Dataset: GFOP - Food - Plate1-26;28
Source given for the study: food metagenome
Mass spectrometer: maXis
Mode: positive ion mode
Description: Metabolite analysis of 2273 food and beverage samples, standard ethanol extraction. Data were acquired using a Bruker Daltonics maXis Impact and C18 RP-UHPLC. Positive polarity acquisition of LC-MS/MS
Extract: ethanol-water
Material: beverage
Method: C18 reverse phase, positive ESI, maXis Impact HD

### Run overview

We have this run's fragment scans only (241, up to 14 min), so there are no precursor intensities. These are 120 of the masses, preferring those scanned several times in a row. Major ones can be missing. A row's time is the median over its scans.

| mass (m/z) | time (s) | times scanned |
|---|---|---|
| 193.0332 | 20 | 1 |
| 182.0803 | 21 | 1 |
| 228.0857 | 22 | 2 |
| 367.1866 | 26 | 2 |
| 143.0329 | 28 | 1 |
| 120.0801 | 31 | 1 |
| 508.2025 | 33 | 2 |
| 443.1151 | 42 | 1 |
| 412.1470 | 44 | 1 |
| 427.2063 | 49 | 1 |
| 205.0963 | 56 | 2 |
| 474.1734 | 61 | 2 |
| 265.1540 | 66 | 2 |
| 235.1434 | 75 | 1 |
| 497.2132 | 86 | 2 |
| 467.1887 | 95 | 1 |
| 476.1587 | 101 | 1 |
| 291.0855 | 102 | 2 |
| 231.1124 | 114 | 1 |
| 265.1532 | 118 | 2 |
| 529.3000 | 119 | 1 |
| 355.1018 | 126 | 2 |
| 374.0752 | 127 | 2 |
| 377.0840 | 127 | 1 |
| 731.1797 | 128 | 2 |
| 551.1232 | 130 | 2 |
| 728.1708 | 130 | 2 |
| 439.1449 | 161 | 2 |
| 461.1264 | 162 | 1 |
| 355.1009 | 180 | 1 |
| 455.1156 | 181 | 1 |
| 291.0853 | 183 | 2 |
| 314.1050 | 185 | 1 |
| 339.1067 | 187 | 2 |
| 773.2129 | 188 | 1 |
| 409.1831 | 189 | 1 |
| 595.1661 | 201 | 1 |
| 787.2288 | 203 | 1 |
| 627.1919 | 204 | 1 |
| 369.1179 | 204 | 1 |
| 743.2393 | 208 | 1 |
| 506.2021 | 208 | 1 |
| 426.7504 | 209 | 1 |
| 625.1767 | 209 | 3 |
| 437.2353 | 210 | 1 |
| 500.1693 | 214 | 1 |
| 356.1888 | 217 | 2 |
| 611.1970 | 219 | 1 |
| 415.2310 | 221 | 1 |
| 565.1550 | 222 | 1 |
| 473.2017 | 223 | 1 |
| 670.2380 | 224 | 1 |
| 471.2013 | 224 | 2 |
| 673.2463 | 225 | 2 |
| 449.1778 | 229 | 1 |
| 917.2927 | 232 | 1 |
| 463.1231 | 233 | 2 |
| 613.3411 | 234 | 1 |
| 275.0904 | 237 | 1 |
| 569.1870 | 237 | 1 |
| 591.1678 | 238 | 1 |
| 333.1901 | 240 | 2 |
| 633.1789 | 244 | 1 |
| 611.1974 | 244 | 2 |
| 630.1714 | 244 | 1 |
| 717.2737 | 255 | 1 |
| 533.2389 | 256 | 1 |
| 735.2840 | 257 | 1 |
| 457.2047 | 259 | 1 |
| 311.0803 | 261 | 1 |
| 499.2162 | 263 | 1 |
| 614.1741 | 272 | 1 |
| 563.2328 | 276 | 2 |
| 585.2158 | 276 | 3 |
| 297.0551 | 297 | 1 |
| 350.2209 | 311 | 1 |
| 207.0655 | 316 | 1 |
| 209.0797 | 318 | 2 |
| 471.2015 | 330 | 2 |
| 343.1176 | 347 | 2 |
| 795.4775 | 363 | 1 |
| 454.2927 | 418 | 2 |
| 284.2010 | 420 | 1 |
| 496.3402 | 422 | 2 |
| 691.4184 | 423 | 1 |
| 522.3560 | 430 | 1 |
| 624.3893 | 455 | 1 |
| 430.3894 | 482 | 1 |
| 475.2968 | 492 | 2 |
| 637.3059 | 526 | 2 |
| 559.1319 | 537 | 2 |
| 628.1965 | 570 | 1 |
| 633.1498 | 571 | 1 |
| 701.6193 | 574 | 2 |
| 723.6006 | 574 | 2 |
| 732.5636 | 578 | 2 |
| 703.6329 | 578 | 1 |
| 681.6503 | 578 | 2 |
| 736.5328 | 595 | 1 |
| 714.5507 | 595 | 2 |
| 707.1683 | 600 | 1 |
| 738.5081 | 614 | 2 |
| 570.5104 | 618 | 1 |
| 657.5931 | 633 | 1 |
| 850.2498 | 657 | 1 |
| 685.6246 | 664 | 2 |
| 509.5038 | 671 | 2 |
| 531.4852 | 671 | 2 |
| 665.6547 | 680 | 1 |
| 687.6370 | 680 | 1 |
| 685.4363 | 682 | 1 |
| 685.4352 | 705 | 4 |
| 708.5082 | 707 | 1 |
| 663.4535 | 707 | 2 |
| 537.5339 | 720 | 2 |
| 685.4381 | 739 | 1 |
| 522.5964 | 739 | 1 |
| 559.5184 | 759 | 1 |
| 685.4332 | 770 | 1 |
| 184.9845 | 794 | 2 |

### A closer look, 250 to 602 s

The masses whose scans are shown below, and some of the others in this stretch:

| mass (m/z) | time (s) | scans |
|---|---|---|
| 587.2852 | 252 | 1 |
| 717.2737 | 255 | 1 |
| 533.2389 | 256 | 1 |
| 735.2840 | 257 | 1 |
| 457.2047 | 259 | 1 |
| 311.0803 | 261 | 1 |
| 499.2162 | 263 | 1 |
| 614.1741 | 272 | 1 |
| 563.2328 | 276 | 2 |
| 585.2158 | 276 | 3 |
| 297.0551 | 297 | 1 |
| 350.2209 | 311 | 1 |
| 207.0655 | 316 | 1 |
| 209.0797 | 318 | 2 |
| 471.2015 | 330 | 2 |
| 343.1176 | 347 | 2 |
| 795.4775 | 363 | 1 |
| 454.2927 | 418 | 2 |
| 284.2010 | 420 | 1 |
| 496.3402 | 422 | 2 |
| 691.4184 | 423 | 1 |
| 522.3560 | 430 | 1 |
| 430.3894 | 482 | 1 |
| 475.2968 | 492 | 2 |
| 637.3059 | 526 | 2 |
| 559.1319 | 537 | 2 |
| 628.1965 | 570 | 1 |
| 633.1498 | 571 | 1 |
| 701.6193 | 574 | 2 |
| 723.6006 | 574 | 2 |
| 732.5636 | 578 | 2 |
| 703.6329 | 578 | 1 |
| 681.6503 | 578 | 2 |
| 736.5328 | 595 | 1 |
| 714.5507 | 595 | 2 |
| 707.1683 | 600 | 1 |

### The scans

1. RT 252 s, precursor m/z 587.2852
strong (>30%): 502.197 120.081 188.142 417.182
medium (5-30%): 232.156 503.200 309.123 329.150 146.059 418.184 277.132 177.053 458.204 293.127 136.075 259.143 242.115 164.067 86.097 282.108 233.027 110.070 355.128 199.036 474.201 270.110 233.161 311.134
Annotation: Likely formula C33H38N4O6 ([M+H]+, ion C33H39N4O6+). Confidence 0.85. Class: Carboxylic acids and derivatives.
Peaks: 110.070 = C5H8N3+ | 120.081 = C8H10N+ | 136.075 = C8H10NO+ | 146.059 = C9H8NO+ | 177.053 = C10H9O3+ | 188.142 = C13H18N+ | 232.156 = C14H20N2O+• | 259.143 = C15H19N2O2+ | 270.110 = C16H16NO3+ | 277.132 = C18H17N2O+ | 293.127 = C18H17N2O2+ | 311.134 = C13H19N4O5+ | 355.128 = C19H19N2O5+ | 417.182 = C30H25O2+ | 458.204 = C27H28N3O4+

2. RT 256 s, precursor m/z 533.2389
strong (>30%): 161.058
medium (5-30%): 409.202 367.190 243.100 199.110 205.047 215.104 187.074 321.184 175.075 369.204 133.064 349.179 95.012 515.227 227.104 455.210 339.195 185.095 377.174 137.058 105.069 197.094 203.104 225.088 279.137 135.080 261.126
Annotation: [M+H]+ of C28H36O10; a weak lead is Nomilinic acid, CC(=O)OC(CC(=O)O)C1(C)C(C(C)(C)O)CC(=O)C2(C)C1CCC1(C)C(c3ccoc3)OC(=O)C3OC312 or something close to it. Confidence 0.51.
Peaks: 95.012 = C5H3O2+ | 105.069 = C8H9+ | 133.064 = C9H9O+ | 135.080 = C9H11O+ | 137.058 = C8H9O2+ | 161.058 = C10H9O2+ | 175.075 = C11H11O2+ | 185.095 = C13H13O+ | 187.074 = C12H11O2+ | 197.094 = C14H13O+ | 199.110 = C14H15O+ | 203.104 = C13H15O2+ | 205.047 = C11H9O4+ | 215.104 = C14H15O2+ | 227.104 = C15H15O2+ | 243.100 = C15H15O3+ | 261.126 = C19H17O+ | 279.137 = C19H19O2+ | 321.184 = C22H25O2+ | 339.195 = C22H27O3+ | 349.179 = C23H25O3+ | 367.190 = C23H27O4+ | 369.204 = C23H29O4+ | 515.227 = C28H35O9+ (H2O lost)
Chance of each structure for C28H36O10 [M+H]+: Nomilinic acid, CC(=O)OC(CC(=O)O)C1(C)C(C(C)(C)O)CC(=O)C2(C)C1CCC1(C)C(c3ccoc3)OC(=O)C3OC312 (0.40) | CC(=O)OC(C)(C)C1C(=O)CC2(C)C(CCC3(C)C(c4ccoc4)OC(=O)C4OC432)C1(C)C(O)CC(=O)O (0.06) | CC(=O)OC1CC2C(C)(C)OC(=O)CC(O)C2(C)C2C(O)CC3(C)C(c4ccoc4)OC(=O)C4OC43C12C (0.05) | something else (0.49)

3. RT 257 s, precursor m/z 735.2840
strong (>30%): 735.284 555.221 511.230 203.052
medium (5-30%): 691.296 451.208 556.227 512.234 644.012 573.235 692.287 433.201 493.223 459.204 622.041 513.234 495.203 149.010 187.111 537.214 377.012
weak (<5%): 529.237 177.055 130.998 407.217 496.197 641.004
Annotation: [M+Na]+ of C34H48O16; a weak lead is Nomilinic acid glycoside, CC(=O)OC(CC(=O)O)C1(C)C(C(C)(C)O)CC(=O)C2(C)C1CCC(C)(C(OC1OC(CO)C(O)C(O)C1O)c1ccoc1)C21OC1C(=O)O or something close to it. Confidence 0.52.
Peaks: 187.111 = C13H15O+ | 203.052 = C6H12NaO6+ | 377.012 = C16H9O11+ | 433.201 = C18H34NaO10+ | 459.204 = C18H35O13+ | 555.221 = C21H40NaO15+ | 735.284 = C34H48NaO16+ (precursor)
Chance of each structure for C34H48O16 [M+Na]+: Nomilinic acid glycoside, CC(=O)OC(CC(=O)O)C1(C)C(C(C)(C)O)CC(=O)C2(C)C1CCC(C)(C(OC1OC(CO)C(O)C(O)C1O)c1ccoc1)C21OC1C(=O)O (0.15) | something else (0.85)

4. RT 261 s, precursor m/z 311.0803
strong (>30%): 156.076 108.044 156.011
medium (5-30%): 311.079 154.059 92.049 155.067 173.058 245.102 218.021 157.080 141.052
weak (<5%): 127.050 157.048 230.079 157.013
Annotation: Likely Sulfadimethoxine, COc1cc(NS(=O)(=O)c2ccc(N)cc2)nc(OC)n1 (C12H14N4O4S, [M+H]+). Confidence 0.79. Class: Benzene and substituted derivatives.
Peaks: 92.049 = C6H6N+ from *c1ccc(N)cc1 | 108.044 = C6H6NO+ | 127.050 = C5H7N2O2+ | 154.059 = C6H8N3O2+ from *Nc1cc(OC)nc(OC)n1 | 156.011 = C6H6NO2S+ from *S(=O)(=O)c1ccc(N)cc1 | 156.076 = C6H10N3O2+ from *Nc1cc(OC)nc(OC)n1 | 218.021 = C6H8N3O4S+ from *S(=O)(=O)Nc1cc(OC)nc(OC)n1 | 245.102 = C12H13N4O2+ (H2O2S lost) | 311.079 = C12H15N4O4S+ (precursor)
Chance of each structure for C12H14N4O4S [M+H]+: Sulfadimethoxine, COc1cc(NS(=O)(=O)c2ccc(N)cc2)nc(OC)n1 (0.79) | sulphamoprine, COc1cc(OC)nc(NS(=O)(=O)c2ccc(N)cc2)n1 (0.09) | Sulfadoxine, COc1ncnc(NS(=O)(=O)c2ccc(N)cc2)c1OC (0.05) | something else (0.07)

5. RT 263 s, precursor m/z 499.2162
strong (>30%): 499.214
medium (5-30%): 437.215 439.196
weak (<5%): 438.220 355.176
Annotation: Best ion formula, uncertain: C22H36NaO11+. This scan alone may not settle the call.

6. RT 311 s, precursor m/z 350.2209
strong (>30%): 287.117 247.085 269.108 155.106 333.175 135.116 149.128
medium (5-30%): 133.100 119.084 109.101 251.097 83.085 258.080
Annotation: By mass alone: 155.106 C9H15O2+, 135.116 C10H15+, 133.100 C10H13+, 119.084 C9H11+, 109.101 C8H13+, 83.085 C6H11+.

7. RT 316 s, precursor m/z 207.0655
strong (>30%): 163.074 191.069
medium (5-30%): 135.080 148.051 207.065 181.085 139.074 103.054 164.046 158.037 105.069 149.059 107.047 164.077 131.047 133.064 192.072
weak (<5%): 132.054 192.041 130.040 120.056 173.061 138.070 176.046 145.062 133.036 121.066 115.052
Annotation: The ion is C11H11O4+. Confidence 1.00.
Peaks: 103.054 = C8H7+ | 105.069 = C8H9+ | 133.064 = C9H9O+ (C2H2O3 lost) | 135.080 = C9H11O+ (C2O3 lost) | 148.051 = C9H8O2+• | 149.059 = C9H9O2+ (C2H2O2 lost) | 163.074 = C10H11O2+ (CO2 lost) | 164.046 = C9H8O3+• | 207.065 = C11H11O4+ (precursor)
Chance of each structure for C11H10O4 [M+H]+: Citropten, COc1cc(OC)c2ccc(=O)oc2c1 (0.12) | something else (0.88)

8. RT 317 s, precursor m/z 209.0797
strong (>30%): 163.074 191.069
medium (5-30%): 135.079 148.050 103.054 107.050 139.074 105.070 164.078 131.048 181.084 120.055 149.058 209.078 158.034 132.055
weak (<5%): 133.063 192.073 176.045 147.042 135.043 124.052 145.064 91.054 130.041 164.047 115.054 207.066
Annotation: Likely formula C11H12O4 ([M+H]+, ion C11H13O4+). Confidence 0.99. Class: Benzopyrans.
Peaks: 103.054 = C8H7+ | 105.070 = C8H9+ | 131.048 = C9H7O+ (C2H6O3 lost) | 133.063 = C9H9O+ (C2H4O3 lost) | 135.079 = C9H11O+ (C2H2O3 lost) | 139.074 = C8H11O2+ (C3H2O2 lost) | 148.050 = C9H8O2+• | 149.058 = C9H9O2+ (C2H4O2 lost) | 163.074 = C10H11O2+ (CH2O2 lost) | 181.084 = C10H13O3+ (CO lost) | 191.069 = C11H11O3+ (H2O lost) | 209.078 = C11H13O4+ (precursor)
Chance of each structure for C11H12O4 [M+H]+: 6-Methoxymellein, COc1cc(O)c2c(c1)CC(C)OC2=O (0.06) | 8-hydroxy-6-methoxy-5-methyl-3,4-dihydroisochromen-1-one, COc1cc(O)c2c(c1C)CCOC2=O (0.04) | something else (0.90)

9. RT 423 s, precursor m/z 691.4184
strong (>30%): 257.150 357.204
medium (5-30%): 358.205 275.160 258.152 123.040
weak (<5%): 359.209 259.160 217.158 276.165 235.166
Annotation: Best ion formula, uncertain: C40H60NaO8+. Confidence 0.82. Class: Prenol lipids.
Peaks: 257.150 = C15H22NaO2+ | 275.160 = C15H24NaO3+ | 357.204 = C22H29O4+

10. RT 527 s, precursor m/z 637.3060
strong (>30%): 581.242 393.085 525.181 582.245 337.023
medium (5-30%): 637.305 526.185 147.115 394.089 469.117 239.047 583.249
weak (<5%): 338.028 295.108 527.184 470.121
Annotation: Best ion formula, uncertain: C33H51O8P2+. Confidence 0.58.
Peaks: 147.115 = C11H15+ | 393.085 = C15H23O8P2+ | 469.117 = C21H27O8P2+ | 581.242 = C29H43O8P2+ (C4H8 lost) | 637.305 = C33H51O8P2+ (precursor)
Chance of each structure for C33H50O8P2 [M+H]+: CC(C)(C)c1ccc(OP2(=O)OCC3(CO2)COP(=O)(Oc2ccc(C(C)(C)C)cc2C(C)(C)C)OC3)c(C(C)(C)C)c1 (0.47) | something else (0.53)

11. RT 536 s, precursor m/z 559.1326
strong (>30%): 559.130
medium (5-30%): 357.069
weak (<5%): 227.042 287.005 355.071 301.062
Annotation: Reads as siloxane background ion. This scan alone may not settle the call. Confidence 0.93.

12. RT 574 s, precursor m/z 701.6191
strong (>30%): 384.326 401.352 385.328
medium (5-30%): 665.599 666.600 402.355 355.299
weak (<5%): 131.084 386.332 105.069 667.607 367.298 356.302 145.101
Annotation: Best ion formula, uncertain: C44H81N2O4+. Confidence 0.67. Class: Fatty Acyls.
Peaks: 131.084 = C10H11+ | 355.299 = C25H39O+ | 384.326 = C26H42NO+ | 401.352 = C26H45N2O+ | 666.600 = C44H78N2O2+•
Chance of each structure for C44H80N2O4 [M+H]+: CCCCCCC(O)CCCCCCCCCCC(=O)NCc1cccc(CNC(=O)CCCCCCCCCCC(O)CCCCCC)c1 (0.28) | CCCCCCC(O)CCCCCCCCCCC(=O)NCc1ccc(CNC(=O)CCCCCCCCCCC(O)CCCCCC)cc1 (0.17) | CCCCCCCC(O)CCCCCCCCCC(=O)NCc1cccc(CNC(=O)CCCCCCCCCC(O)CCCCCCC)c1 (0.03) | something else (0.52)

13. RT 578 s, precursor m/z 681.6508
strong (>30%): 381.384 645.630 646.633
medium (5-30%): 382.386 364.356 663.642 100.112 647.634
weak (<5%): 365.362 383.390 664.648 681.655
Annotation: [M+H]+ of C42H84N2O4; a weak lead is CCCCCCC(O)CCCCCCCCCCC(=O)NCCCCCCNC(=O)CCCCCCCCCCC(O)CCCCCC or something close to it. Confidence 0.51. Class: Fatty Acyls.
Peaks: 100.112 = C6H14N+ | 364.356 = C24H46NO+ | 381.384 = C24H49N2O+

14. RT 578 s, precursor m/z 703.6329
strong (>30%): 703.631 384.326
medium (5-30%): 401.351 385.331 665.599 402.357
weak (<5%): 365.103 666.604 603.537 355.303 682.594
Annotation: Elutes with scan 13, and the two masses fit one molecule, C42H84N2O4, as [M+H]+ there and [M+Na]+ here. From this scan alone: [M+H]+ of C44H82N2O4; a weak lead is CCCCCCCCC=CCCCCCCCC(=O)OCC(CN1CCN(C)CC1)OC(=O)CCCCCCCC=CCCCCCCCC or something close to it. This scan alone may not settle the call. Confidence 0.66.
Peaks: 384.326 = C26H42NO+ | 401.351 = C26H45N2O+ | 603.537 = C42H69NO+• | 703.631 = C44H83N2O4+ (precursor)

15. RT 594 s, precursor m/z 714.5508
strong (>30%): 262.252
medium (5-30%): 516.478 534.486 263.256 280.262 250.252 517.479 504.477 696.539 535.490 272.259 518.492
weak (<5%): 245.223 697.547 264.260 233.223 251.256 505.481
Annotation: A weak lead: HexCer 34:2;O3, C40H75NO9, [M+H]+. Confidence 0.53.
Peaks: 250.252 = C17H32N+ | 262.252 = C18H32N+ | 272.259 = C16H34NO2+ | 280.262 = C18H34NO+ | 504.477 = C33H62NO2+ | 518.492 = C34H64NO2+ | 534.486 = C34H64NO3+ | 696.539 = C40H74NO8+ (H2O lost)

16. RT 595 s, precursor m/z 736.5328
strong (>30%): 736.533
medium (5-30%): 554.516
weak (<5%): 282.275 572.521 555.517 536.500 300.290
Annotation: Comes out with scan 15, and together they fit one molecule, C40H75NO9, as [M+H]+ there and [M+Na]+ here. Going by this scan only: Best ion formula, uncertain: C42H74NO9+. This scan alone may not settle the call. Confidence 0.67.
Peaks: 300.290 = C18H38NO2+ | 536.500 = C34H66NO3+ | 572.521 = C34H70NO5+ | 736.533 = C42H74NO9+ (precursor)

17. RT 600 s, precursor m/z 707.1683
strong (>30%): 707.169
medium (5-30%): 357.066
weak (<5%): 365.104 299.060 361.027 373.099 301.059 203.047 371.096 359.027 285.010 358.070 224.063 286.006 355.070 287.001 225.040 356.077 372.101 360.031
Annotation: Reads as siloxane background ion. This scan alone may not settle the call. Confidence 0.93.

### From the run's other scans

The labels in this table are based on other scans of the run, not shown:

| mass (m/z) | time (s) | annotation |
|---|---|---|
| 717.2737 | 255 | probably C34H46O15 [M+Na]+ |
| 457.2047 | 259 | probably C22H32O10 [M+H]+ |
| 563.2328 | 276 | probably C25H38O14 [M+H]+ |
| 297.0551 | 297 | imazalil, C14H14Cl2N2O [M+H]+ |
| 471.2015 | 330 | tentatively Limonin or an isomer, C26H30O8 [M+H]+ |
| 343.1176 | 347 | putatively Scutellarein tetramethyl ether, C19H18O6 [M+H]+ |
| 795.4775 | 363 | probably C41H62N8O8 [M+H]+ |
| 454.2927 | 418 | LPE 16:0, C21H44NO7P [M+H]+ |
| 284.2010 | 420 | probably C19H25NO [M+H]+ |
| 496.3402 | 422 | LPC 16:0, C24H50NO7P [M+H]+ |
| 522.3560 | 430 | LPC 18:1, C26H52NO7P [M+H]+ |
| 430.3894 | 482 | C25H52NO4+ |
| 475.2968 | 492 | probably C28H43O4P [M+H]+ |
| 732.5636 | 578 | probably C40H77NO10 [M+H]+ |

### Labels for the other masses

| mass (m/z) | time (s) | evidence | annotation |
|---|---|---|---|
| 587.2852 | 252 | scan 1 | probably C33H38N4O6 [M+H]+ |
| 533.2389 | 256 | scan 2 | tentatively Nomilinic acid or an isomer, C28H36O10 [M+H]+ |
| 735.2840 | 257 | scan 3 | tentatively Nomilinic acid glycoside or an isomer, C34H48O16 [M+Na]+ |
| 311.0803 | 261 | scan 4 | likely Sulfadimethoxine, C12H14N4O4S [M+H]+, often an added standard |
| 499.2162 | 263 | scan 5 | tentatively C22H36NaO11+ |
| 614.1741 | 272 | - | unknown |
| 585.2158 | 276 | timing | probably [M+Na]+ of the molecule that gives 563.2328 (C25H38O14) |
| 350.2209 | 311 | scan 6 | unknown |
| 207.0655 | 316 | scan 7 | C11H11O4+ |
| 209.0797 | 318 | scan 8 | probably C11H12O4 [M+H]+ |
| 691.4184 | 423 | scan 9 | tentatively C40H60NaO8+ |
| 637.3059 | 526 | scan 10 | tentatively C33H51O8P2+ |
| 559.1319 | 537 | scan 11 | probably a siloxane background ion |
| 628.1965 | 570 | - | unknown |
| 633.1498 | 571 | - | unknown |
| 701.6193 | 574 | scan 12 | tentatively C44H81N2O4+ |
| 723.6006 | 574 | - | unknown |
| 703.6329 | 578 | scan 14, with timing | tentatively CCCCCCCCC=CCCCCCCCC(=O)OCC(CN1CCN(C)CC1)OC(=O)CCCCCCCC=CCCCCCCCC or an isomer, C44H82N2O4 [M+H]+, though it may just be [M+Na]+ of the molecule that gives 681.6503 (C42H84N2O4), usually a lab contaminant |
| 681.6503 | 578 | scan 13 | tentatively CCCCCCC(O)CCCCCCCCCCC(=O)NCCCCCCNC(=O)CCCCCCCCCCC(O)CCCCCC or an isomer, C42H84N2O4 [M+H]+, usually a lab contaminant |
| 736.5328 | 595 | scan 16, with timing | tentatively C42H74NO9+, though it may just be [M+Na]+ of the molecule that gives 714.5507 (tentatively HexCer 34:2;O3) |
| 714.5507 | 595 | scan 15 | tentatively HexCer 34:2;O3, C40H75NO9 [M+H]+ |
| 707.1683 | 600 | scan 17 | probably a siloxane background ion |

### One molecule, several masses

- At 276 s, 2 masses probably come from one molecule, C25H38O14: 563.2328 [M+H]+ and 585.2158 [M+Na]+.